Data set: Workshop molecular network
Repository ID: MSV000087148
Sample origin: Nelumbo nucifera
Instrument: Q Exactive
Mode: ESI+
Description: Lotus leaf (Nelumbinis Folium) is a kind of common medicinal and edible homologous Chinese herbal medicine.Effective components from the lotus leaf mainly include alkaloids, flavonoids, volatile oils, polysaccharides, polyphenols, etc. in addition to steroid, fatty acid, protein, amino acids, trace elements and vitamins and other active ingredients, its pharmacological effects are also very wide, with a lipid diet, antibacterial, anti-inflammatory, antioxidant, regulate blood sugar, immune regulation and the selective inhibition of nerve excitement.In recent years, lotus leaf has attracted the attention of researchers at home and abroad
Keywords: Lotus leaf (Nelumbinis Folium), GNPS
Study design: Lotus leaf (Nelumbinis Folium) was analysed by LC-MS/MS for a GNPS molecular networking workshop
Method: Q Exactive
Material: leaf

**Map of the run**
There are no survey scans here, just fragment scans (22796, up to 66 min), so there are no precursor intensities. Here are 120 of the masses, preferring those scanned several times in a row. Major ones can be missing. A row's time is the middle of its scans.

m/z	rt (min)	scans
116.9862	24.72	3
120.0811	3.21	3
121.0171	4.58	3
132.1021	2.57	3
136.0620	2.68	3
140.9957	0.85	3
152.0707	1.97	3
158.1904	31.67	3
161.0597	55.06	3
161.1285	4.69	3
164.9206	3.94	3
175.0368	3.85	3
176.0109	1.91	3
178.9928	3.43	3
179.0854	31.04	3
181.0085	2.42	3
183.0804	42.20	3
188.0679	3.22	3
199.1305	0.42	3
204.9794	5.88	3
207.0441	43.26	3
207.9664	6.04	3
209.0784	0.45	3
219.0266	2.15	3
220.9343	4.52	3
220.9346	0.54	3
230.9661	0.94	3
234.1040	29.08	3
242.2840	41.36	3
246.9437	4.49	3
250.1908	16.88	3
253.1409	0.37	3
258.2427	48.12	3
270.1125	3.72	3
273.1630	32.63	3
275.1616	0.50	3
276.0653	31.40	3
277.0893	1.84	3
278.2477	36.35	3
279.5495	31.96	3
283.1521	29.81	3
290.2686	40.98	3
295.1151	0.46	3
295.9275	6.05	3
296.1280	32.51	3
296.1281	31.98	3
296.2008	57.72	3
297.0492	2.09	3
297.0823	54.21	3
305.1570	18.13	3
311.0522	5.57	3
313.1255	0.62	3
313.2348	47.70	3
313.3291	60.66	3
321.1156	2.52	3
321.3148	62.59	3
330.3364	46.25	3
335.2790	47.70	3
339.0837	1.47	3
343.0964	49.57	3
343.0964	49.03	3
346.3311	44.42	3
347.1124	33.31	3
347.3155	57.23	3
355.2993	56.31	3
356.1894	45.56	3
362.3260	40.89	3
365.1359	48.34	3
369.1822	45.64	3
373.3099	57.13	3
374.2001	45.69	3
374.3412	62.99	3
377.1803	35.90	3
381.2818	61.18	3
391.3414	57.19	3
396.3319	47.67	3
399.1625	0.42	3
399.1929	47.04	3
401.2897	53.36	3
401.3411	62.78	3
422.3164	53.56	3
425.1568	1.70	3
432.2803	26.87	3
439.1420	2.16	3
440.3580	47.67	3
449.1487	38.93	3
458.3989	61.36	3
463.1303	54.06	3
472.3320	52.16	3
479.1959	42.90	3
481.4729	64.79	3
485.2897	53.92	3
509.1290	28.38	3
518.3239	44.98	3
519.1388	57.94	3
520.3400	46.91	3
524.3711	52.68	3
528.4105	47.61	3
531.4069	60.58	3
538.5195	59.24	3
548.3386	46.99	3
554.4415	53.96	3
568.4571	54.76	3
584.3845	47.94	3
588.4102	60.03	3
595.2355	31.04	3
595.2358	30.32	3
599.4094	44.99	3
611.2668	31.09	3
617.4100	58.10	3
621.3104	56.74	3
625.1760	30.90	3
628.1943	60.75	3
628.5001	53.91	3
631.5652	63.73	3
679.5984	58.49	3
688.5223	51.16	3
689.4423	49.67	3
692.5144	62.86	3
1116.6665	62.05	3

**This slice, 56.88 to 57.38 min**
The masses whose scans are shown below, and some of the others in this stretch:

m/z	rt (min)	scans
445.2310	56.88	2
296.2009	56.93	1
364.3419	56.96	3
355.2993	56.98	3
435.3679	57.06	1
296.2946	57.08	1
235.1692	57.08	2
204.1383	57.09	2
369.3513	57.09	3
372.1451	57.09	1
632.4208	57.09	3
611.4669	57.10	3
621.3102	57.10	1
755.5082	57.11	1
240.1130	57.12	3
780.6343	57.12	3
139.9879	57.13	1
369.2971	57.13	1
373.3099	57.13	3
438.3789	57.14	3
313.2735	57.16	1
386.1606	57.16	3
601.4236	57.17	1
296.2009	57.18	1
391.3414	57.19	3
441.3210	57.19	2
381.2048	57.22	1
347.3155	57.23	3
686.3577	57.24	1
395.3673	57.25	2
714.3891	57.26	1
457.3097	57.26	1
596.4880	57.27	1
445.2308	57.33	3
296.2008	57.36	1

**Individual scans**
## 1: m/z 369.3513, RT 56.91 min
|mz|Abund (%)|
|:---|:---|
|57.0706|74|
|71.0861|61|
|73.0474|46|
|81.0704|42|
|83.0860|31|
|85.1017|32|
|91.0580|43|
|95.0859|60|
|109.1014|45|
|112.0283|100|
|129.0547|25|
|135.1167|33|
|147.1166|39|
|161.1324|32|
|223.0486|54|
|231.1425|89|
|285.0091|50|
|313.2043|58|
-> Best ion formula, uncertain: C27H45+. Estimated probability 0.86.
Peak assignments: 57.0706 = C4H9+; 71.0861 = C5H11+; 81.0704 = C6H9+; 83.0860 = C6H11+; 85.1017 = C6H13+; 95.0859 = C7H11+; 109.1014 = C8H13+; 135.1167 = C10H15+; 147.1166 = C11H15+; 161.1324 = C12H17+

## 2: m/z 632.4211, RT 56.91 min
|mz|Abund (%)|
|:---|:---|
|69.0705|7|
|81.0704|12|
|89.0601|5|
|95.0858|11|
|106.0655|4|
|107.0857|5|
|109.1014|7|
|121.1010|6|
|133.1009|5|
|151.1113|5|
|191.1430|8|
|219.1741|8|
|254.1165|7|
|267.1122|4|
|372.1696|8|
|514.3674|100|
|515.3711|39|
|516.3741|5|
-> By mass alone: 133.1009 C10H13+, 121.1010 C9H13+, 109.1014 C8H13+, 95.0858 C7H11+, 89.0601 C4H9O2+, 81.0704 C6H9+.

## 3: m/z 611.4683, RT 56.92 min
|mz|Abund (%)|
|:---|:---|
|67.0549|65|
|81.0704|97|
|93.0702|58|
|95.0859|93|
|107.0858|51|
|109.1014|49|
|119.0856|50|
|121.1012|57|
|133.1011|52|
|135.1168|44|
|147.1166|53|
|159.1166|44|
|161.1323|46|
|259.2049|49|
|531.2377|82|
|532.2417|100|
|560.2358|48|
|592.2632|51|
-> Best ion formula, uncertain: C39H63O5+. A better scan would help confirm this. Estimated probability 0.88.
Peak assignments: 67.0549 = C5H7+; 81.0704 = C6H9+; 93.0702 = C7H9+; 95.0859 = C7H11+; 107.0858 = C8H11+; 109.1014 = C8H13+; 119.0856 = C9H11+; 121.1012 = C9H13+; 133.1011 = C10H13+; 135.1168 = C10H15+; 147.1166 = C11H15+; 159.1166 = C12H15+; 161.1323 = C12H17+; 259.2049 = C18H27O+

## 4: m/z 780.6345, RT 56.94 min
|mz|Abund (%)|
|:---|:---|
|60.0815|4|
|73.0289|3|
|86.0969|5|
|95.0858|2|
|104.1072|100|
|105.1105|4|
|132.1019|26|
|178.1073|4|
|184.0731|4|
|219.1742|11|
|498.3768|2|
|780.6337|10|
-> Best ion formula, uncertain: C46H86NO8+.
Peak assignments: 86.0969 = C5H12N+; 104.1072 = C5H14NO+; 132.1019 = C6H14NO2+; 219.1742 = C15H23O+; 780.6337 = C46H86NO8+ precursor

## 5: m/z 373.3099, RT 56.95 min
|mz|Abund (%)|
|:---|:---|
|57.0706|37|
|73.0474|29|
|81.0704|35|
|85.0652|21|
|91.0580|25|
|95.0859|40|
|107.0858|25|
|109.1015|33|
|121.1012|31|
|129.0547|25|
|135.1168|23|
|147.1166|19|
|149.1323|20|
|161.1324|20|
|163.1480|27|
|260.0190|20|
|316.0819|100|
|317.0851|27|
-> Likely formula C25H40O2 ([M+H]+, ion C25H41O2+). Estimated probability 0.79.
Peak assignments: 57.0706 = C4H9+; 81.0704 = C6H9+; 85.0652 = C5H9O+; 95.0859 = C7H11+; 107.0858 = C8H11+; 109.1015 = C8H13+; 121.1012 = C9H13+; 135.1168 = C10H15+; 147.1166 = C11H15+; 149.1323 = C11H17+; 161.1324 = C12H17+; 163.1480 = C12H19+

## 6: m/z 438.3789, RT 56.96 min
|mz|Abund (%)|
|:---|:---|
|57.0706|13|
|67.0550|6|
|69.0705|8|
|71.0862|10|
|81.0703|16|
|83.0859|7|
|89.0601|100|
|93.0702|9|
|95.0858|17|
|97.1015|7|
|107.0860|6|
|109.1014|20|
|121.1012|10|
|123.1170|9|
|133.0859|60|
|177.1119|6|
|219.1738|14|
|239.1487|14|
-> Best ion formula, uncertain: C23H52NO6+. Estimated probability 0.58.
Peak assignments: 57.0706 = C4H9+; 67.0550 = C5H7+; 69.0705 = C5H9+; 71.0862 = C5H11+; 81.0703 = C6H9+; 83.0859 = C6H11+; 93.0702 = C7H9+; 95.0858 = C7H11+; 97.1015 = C7H13+; 107.0860 = C8H11+; 109.1014 = C8H13+; 121.1012 = C9H13+; 123.1170 = C9H15+; 219.1738 = C15H23O+; 239.1487 = C10H23O6+
Candidates for C23H48O6 [M+NH4]+, with the chance of each: 0.20 2-[2-[2-[2-(2-tridecoxyethoxy)ethoxy]ethoxy]ethoxy]ethanol, CCCCCCCCCCCCCOCCOCCOCCOCCOCCO; 0.05 CCCCCCCCC(CCCC)OCCOCCOCCOCCOCCO; 0.04 CCCCCCCC(CCCCC)OCCOCCOCCOCCOCCO; 0.71 none of these

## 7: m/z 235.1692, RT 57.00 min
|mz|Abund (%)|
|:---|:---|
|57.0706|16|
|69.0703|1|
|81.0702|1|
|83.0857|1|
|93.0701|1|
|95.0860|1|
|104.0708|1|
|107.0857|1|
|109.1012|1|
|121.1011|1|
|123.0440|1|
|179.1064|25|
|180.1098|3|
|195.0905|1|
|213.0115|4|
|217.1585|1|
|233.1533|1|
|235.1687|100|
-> [M+H]+ of C15H22O2; a weak lead is 3,5-Ditert-butyl-4-hydroxybenzaldehyde, CC(C)(C)c1cc(C=O)cc(C(C)(C)C)c1O or something close to it. Estimated probability 0.56.
Peak assignments: 57.0706 = C4H9+; 81.0702 = C6H9+; 95.0860 = C7H11+; 107.0857 = C8H11+; 179.1064 = C11H15O2+; 235.1687 = C15H23O2+ precursor
Candidates for C15H22O2 [M+H]+, with the chance of each: 0.42 3,5-Ditert-butyl-4-hydroxybenzaldehyde, CC(C)(C)c1cc(C=O)cc(C(C)(C)C)c1O; 0.06 3,5-Di-tert-butylsalicylaldehyde, CC(C)(C)c1cc(C=O)c(O)c(C(C)(C)C)c1; 0.52 none of these

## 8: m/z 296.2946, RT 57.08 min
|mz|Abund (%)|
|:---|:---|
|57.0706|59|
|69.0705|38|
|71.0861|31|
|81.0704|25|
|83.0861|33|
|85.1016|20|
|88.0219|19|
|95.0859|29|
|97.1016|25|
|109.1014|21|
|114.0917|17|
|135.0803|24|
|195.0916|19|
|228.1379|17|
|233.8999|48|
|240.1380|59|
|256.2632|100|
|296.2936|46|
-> A weak lead: FA 19:1 amide, C19H37NO, [M+H]+. Estimated probability 0.54.
Peak assignments: 57.0706 = C4H9+; 69.0705 = C5H9+; 71.0861 = C5H11+; 81.0704 = C6H9+; 83.0861 = C6H11+; 85.1016 = C6H13+; 95.0859 = C7H11+; 97.1016 = C7H13+; 109.1014 = C8H13+; 114.0917 = C6H12NO+; 256.2632 = C16H34NO+; 296.2936 = C19H38NO+ precursor

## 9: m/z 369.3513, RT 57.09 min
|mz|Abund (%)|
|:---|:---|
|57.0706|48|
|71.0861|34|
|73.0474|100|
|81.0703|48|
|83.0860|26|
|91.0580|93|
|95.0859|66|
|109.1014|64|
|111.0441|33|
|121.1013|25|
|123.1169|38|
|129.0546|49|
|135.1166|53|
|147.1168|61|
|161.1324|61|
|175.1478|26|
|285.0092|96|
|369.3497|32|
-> Composition C27H45+; not identified further. Estimated probability 0.91.
Peak assignments: 57.0706 = C4H9+; 71.0861 = C5H11+; 81.0703 = C6H9+; 83.0860 = C6H11+; 95.0859 = C7H11+; 109.1014 = C8H13+; 121.1013 = C9H13+; 123.1169 = C9H15+; 135.1166 = C10H15+; 147.1168 = C11H15+; 161.1324 = C12H17+; 175.1478 = C13H19+; 369.3497 = C27H45+ precursor

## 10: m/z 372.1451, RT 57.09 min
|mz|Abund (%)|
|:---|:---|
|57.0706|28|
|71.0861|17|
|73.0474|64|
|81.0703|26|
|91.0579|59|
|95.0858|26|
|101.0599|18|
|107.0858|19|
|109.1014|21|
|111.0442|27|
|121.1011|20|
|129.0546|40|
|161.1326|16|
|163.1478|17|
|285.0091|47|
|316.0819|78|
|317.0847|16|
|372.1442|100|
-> Neutral losses: C4H8 to 316.0819. By mass alone: 161.1326 C12H17+, 129.0546 C6H9O3+, 121.1011 C9H13+, 111.0442 C6H7O2+, 109.1014 C8H13+, 107.0858 C8H11+, 101.0599 C5H9O2+, 95.0858 C7H11+, 81.0703 C6H9+.

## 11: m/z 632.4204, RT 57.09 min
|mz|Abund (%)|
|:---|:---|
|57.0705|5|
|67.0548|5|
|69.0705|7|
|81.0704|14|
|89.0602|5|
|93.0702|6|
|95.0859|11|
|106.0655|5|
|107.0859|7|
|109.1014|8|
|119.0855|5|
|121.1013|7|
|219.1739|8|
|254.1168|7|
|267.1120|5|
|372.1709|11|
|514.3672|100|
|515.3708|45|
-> By mass alone: 121.1013 C9H13+, 119.0855 C9H11+, 109.1014 C8H13+, 107.0859 C8H11+, 95.0859 C7H11+, 93.0702 C7H9+, 89.0602 C4H9O2+, 81.0704 C6H9+, 67.0548 C5H7+.

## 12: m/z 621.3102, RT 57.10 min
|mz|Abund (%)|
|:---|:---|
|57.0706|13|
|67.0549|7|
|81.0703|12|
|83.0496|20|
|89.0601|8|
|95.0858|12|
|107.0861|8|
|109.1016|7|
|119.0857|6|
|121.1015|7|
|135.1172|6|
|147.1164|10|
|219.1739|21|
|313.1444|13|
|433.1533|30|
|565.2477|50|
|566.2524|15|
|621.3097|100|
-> Best ion formula, uncertain: C33H51O7P2+. This spectrum alone may not be enough to confirm it. Estimated probability 0.65.
Peak assignments: 57.0706 = C4H9+; 67.0549 = C5H7+; 81.0703 = C6H9+; 83.0496 = C5H7O+; 95.0858 = C7H11+; 107.0861 = C8H11+; 109.1016 = C8H13+; 119.0857 = C9H11+; 121.1015 = C9H13+; 135.1172 = C10H15+; 147.1164 = C11H15+; 219.1739 = C15H23O+; 313.1444 = C19H21O4+; 433.1533 = C19H31O7P2+; 565.2477 = C29H43O7P2+; 621.3097 = C33H51O7P2+ precursor
Candidates for C33H50O7P2 [M+H]+, with the chance of each: 0.05 CC(C)(C)c1ccc(OP2(=O)OCC3(CO2)COP(=O)(c2ccc(C(C)(C)C)cc2C(C)(C)C)OC3)c(C(C)(C)C)c1 (in silico); 0.05 CC(C)(C)c1ccc(OP2OCC3(CO2)COP(=O)(Oc2ccc(C(C)(C)C)cc2C(C)(C)C)OC3)c(C(C)(C)C)c1; 0.90 none of these

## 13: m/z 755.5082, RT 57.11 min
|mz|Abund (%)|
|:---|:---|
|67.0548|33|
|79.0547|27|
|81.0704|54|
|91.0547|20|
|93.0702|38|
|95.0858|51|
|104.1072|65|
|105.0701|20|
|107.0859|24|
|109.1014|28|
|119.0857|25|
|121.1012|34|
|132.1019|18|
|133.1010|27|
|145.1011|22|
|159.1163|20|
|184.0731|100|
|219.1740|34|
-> By mass alone: 145.1011 C11H13+, 133.1010 C10H13+, 132.1019 C6H14NO2+, 121.1012 C9H13+, 119.0857 C9H11+, 109.1014 C8H13+, 107.0859 C8H11+, 105.0701 C8H9+, 104.1072 C5H14NO+, 95.0858 C7H11+, 93.0702 C7H9+, 91.0547 C7H7+, 81.0704 C6H9+, 79.0547 C6H7+. Often a marker: 104.1072 (choline), 91.0547 (benzyl or tropylium); isomers are possible.

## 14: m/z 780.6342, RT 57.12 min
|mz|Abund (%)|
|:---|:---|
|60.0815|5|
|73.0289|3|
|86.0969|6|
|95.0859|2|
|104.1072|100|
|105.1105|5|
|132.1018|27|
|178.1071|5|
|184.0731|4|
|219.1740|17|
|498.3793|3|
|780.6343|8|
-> Best ion formula, uncertain: C46H86NO8+.
Peak assignments: 60.0815 = C3H10N+; 86.0969 = C5H12N+; 104.1072 = C5H14NO+; 132.1018 = C6H14NO2+; 178.1071 = C7H16NO4+; 219.1740 = C15H23O+; 780.6343 = C46H86NO8+ precursor

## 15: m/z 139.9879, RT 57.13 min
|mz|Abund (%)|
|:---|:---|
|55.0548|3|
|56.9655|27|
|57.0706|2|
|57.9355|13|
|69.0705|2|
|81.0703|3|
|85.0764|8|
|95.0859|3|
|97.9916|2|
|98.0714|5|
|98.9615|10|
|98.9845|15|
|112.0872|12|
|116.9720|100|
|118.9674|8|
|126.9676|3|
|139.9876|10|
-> Likely inorganic or metal-containing ion. Estimated probability 0.80.

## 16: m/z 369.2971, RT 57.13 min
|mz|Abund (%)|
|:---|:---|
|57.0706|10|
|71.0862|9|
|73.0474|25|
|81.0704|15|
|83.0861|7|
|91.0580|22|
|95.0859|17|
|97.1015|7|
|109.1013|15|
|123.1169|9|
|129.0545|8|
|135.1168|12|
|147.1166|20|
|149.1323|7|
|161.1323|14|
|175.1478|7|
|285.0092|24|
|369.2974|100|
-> Likely formula C20H42O4 ([M+Na]+, ion C20H42NaO4+). Estimated probability 0.84. Class: Organooxygen compounds. Another ion of the same compound would help confirm this.
Peak assignments: 57.0706 = C4H9+; 71.0862 = C5H11+; 81.0704 = C6H9+; 83.0861 = C6H11+; 95.0859 = C7H11+; 97.1015 = C7H13+; 109.1013 = C8H13+; 123.1169 = C9H15+; 135.1168 = C10H15+; 147.1166 = C11H15+; 149.1323 = C11H17+; 161.1323 = C12H17+; 175.1478 = C13H19+; 369.2974 = C20H42NaO4+ precursor

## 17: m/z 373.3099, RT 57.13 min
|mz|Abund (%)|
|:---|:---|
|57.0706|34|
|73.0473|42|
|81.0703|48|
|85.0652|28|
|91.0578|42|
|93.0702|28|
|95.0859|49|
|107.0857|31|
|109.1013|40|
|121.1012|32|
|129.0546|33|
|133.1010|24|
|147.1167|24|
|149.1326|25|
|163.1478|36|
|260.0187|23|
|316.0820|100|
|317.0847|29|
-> Likely formula C25H40O2 ([M+H]+, ion C25H41O2+). Estimated probability 0.79.
Peak assignments: 57.0706 = C4H9+; 81.0703 = C6H9+; 85.0652 = C5H9O+; 93.0702 = C7H9+; 95.0859 = C7H11+; 107.0857 = C8H11+; 109.1013 = C8H13+; 121.1012 = C9H13+; 133.1010 = C10H13+; 147.1167 = C11H15+; 149.1326 = C11H17+; 163.1478 = C12H19+

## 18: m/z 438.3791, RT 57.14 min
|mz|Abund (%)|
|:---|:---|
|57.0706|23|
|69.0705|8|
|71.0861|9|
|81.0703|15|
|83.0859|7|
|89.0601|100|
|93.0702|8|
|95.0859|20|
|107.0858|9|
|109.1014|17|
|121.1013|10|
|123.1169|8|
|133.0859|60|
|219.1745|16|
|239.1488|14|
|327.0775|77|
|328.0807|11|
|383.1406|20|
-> Likely formula C23H48O6 ([M+NH4]+, ion C23H52NO6+). Estimated probability 0.70.
Peak assignments: 57.0706 = C4H9+; 69.0705 = C5H9+; 71.0861 = C5H11+; 81.0703 = C6H9+; 83.0859 = C6H11+; 93.0702 = C7H9+; 95.0859 = C7H11+; 107.0858 = C8H11+; 109.1014 = C8H13+; 121.1013 = C9H13+; 123.1169 = C9H15+; 219.1745 = C15H23O+; 239.1488 = C10H23O6+
Candidates for C23H48O6 [M+NH4]+, with the chance of each: 0.07 2-[2-[2-[2-(2-tridecoxyethoxy)ethoxy]ethoxy]ethoxy]ethanol, CCCCCCCCCCCCCOCCOCCOCCOCCOCCO; 0.03 CCCCCCCCCCCC(C)OCCOCCOCCOCCOCCO (in silico); 0.90 none of these

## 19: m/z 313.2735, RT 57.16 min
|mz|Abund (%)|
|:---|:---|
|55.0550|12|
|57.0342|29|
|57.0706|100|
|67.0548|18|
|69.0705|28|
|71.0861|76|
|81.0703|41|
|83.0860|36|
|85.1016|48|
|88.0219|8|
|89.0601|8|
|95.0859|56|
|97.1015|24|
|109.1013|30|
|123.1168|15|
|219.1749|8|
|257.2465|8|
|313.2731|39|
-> Lipid MG 16:0 (C19H38O4, [M+H-H2O]+); chains and positions are not fixed. Estimated probability 0.90.
Peak assignments: 55.0550 = C4H7+; 57.0342 = C3H5O+; 57.0706 = C4H9+; 67.0548 = C5H7+; 69.0705 = C5H9+; 71.0861 = C5H11+; 81.0703 = C6H9+; 83.0860 = C6H11+; 85.1016 = C6H13+; 95.0859 = C7H11+; 97.1015 = C7H13+; 109.1013 = C8H13+; 123.1168 = C9H15+; 313.2731 = C19H37O3+ precursor

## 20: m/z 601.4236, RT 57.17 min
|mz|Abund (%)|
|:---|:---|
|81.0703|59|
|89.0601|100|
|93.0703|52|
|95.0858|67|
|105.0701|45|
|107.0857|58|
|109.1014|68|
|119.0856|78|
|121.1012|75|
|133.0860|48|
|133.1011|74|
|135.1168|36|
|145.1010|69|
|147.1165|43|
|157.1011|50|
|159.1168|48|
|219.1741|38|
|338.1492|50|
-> Composition C40H57O4+; not identified further. Estimated probability 1.00. Class: Prenol lipids.
Peak assignments: 81.0703 = C6H9+; 93.0703 = C7H9+; 95.0858 = C7H11+; 105.0701 = C8H9+; 107.0857 = C8H11+; 109.1014 = C8H13+; 119.0856 = C9H11+; 121.1012 = C9H13+; 133.1011 = C10H13+; 135.1168 = C10H15+; 145.1010 = C11H13+; 147.1165 = C11H15+; 157.1011 = C12H13+; 159.1168 = C12H15+; 219.1741 = C15H23O+

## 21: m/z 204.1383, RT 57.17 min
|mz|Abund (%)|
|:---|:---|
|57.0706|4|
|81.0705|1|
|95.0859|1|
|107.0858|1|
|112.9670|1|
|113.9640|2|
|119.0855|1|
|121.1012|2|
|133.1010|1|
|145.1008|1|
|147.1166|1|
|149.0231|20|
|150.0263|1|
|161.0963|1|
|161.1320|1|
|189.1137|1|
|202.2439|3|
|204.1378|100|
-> Best ion formula, uncertain: C13H18NO+.

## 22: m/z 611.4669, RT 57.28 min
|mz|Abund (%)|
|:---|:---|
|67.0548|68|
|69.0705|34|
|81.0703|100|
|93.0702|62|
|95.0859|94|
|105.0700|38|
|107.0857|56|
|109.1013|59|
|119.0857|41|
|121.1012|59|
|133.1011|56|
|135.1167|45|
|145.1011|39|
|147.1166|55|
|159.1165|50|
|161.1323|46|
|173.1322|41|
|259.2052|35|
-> Composition C39H63O5+; not identified further. Estimated probability 0.99.
Peak assignments: 67.0548 = C5H7+; 69.0705 = C5H9+; 81.0703 = C6H9+; 93.0702 = C7H9+; 95.0859 = C7H11+; 105.0700 = C8H9+; 107.0857 = C8H11+; 109.1013 = C8H13+; 119.0857 = C9H11+; 121.1012 = C9H13+; 133.1011 = C10H13+; 135.1167 = C10H15+; 145.1011 = C11H13+; 147.1166 = C11H15+; 159.1165 = C12H15+; 161.1323 = C12H17+; 173.1322 = C13H17+; 259.2052 = C18H27O+

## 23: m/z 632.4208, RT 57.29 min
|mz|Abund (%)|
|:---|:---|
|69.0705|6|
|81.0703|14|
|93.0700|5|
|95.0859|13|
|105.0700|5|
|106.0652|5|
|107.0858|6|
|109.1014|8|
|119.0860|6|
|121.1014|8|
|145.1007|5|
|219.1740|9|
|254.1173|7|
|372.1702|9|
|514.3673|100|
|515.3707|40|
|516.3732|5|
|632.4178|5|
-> By mass alone: 121.1014 C9H13+, 119.0860 C9H11+, 109.1014 C8H13+, 107.0858 C8H11+, 106.0652 C7H8N+, 95.0859 C7H11+, 93.0700 C7H9+, 81.0703 C6H9+.

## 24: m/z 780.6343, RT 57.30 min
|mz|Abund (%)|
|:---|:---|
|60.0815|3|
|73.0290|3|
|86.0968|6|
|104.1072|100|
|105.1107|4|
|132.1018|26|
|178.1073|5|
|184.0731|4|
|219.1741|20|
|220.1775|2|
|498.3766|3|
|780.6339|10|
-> Best ion formula, uncertain: C46H86NO8+.
Peak assignments: 86.0968 = C5H12N+; 104.1072 = C5H14NO+; 132.1018 = C6H14NO2+; 178.1073 = C7H16NO4+; 219.1741 = C15H23O+; 780.6339 = C46H86NO8+ precursor

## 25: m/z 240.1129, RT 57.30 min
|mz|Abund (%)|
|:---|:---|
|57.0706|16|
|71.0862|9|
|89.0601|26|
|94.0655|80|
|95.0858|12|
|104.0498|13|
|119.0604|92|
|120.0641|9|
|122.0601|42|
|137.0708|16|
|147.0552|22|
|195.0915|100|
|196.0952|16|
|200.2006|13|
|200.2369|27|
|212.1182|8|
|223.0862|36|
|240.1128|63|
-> Composition C14H14N3O+; not identified further. Estimated probability 0.99.
Peak assignments: 57.0706 = C4H9+; 94.0655 = C6H8N+; 104.0498 = C7H6N+; 119.0604 = C7H7N2+; 122.0601 = C7H8NO+; 137.0708 = C7H9N2O+; 147.0552 = C8H7N2O+; 195.0915 = C13H11N2+; 212.1182 = C13H14N3+; 223.0862 = C14H11N2O+; 240.1128 = C14H14N3O+ precursor

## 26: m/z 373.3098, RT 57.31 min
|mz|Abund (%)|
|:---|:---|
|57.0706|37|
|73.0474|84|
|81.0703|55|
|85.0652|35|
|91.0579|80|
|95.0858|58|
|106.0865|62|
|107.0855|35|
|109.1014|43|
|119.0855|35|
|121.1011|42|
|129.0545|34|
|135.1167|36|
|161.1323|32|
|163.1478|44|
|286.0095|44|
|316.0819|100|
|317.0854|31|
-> Likely formula C25H40O2 ([M+H]+, ion C25H41O2+). Estimated probability 0.79.
Peak assignments: 57.0706 = C4H9+; 81.0703 = C6H9+; 85.0652 = C5H9O+; 95.0858 = C7H11+; 107.0855 = C8H11+; 109.1014 = C8H13+; 119.0855 = C9H11+; 121.1011 = C9H13+; 135.1167 = C10H15+; 161.1323 = C12H17+; 163.1478 = C12H19+

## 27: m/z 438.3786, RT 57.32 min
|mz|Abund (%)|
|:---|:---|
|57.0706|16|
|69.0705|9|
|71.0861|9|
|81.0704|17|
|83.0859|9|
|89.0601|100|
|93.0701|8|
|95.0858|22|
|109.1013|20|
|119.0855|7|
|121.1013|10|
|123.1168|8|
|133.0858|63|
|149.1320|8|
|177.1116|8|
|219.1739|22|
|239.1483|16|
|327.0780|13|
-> Best ion formula, uncertain: C23H52NO6+. A better scan would help confirm this. Estimated probability 0.69.
Peak assignments: 57.0706 = C4H9+; 69.0705 = C5H9+; 71.0861 = C5H11+; 81.0704 = C6H9+; 83.0859 = C6H11+; 93.0701 = C7H9+; 95.0858 = C7H11+; 109.1013 = C8H13+; 119.0855 = C9H11+; 121.1013 = C9H13+; 123.1168 = C9H15+; 149.1320 = C11H17+; 219.1739 = C15H23O+; 239.1483 = C10H23O6+

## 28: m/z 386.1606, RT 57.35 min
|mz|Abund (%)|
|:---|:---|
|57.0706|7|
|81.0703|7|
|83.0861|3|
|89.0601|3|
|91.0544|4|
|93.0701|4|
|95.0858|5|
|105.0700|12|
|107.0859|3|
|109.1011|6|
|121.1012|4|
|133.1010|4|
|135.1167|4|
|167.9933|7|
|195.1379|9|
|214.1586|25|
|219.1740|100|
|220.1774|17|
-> [M+H]+ of C22H27NOS2; a weak lead is CC(C)(C)c1cc(Cn2c(=S)sc3ccccc32)cc(C(C)(C)C)c1O or something close to it. Estimated probability 0.50. Class: Benzothiazoles.
Peak assignments: 57.0706 = C4H9+; 81.0703 = C6H9+; 93.0701 = C7H9+; 95.0858 = C7H11+; 105.0700 = C8H9+; 109.1011 = C8H13+; 121.1012 = C9H13+; 133.1010 = C10H13+; 167.9933 = C7H6NS2+; 214.1586 = C15H20N+; 219.1740 = C15H23O+
Candidates for C22H27NOS2 [M+H]+, with the chance of each: 0.20 CC(C)(C)c1cc(Cn2c(=S)sc3ccccc32)cc(C(C)(C)C)c1O; 0.06 CC(C)(C)c1cc(CSc2nc3ccccc3s2)cc(C(C)(C)C)c1O; 0.05 CCC(C)c1cc(Cn2c(=S)sc3ccccc32)cc(C(C)CC)c1O; 0.69 none of these

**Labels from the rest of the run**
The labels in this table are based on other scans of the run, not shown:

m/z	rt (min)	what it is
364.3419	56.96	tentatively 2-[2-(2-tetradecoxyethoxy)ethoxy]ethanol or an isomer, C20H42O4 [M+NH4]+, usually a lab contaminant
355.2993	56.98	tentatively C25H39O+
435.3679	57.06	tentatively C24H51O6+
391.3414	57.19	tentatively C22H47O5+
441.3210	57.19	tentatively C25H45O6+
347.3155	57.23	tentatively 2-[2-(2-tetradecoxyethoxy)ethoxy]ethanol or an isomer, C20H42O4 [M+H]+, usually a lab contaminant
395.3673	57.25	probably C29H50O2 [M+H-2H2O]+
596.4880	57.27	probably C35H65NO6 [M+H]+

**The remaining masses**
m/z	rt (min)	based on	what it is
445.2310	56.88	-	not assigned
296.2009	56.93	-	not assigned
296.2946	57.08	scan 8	tentatively FA 19:1 amide, C19H37NO [M+H]+, usually a lab contaminant
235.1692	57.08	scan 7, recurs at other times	tentatively 3,5-Ditert-butyl-4-hydroxybenzaldehyde or an isomer, C15H22O2 [M+H]+, usually a lab contaminant (perhaps background, or a peak's tail)
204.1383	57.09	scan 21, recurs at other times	tentatively C13H18NO+ (perhaps background, or a peak's tail)
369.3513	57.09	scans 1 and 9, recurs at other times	tentatively C27H45+ (perhaps background, or a peak's tail)
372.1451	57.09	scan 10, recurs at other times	not assigned (perhaps background, or a peak's tail)
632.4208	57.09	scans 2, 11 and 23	not assigned
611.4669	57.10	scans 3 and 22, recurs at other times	tentatively C39H63O5+ (perhaps background, or a peak's tail)
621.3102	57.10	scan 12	tentatively C33H51O7P2+
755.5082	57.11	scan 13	not assigned
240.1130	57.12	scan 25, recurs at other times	C14H14N3O+ (perhaps background, or a peak's tail)
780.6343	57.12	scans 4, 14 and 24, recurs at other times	tentatively C46H86NO8+ (perhaps background, or a peak's tail)
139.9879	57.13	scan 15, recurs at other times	probably an inorganic or metal-containing ion (perhaps background, or a peak's tail)
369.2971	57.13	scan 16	probably C20H42O4 [M+Na]+
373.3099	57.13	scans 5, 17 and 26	probably C25H40O2 [M+H]+
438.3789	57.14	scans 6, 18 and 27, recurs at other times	probably C23H48O6 [M+NH4]+ (perhaps background, or a peak's tail)
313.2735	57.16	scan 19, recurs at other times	MG 16:0, C19H38O4 [M+H-H2O]+ (perhaps background, or a peak's tail)
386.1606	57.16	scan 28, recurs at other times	tentatively CC(C)(C)c1cc(Cn2c(=S)sc3ccccc32)cc(C(C)(C)C)c1O or an isomer, C22H27NOS2 [M+H]+ (perhaps background, or a peak's tail)
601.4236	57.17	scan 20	C40H57O4+
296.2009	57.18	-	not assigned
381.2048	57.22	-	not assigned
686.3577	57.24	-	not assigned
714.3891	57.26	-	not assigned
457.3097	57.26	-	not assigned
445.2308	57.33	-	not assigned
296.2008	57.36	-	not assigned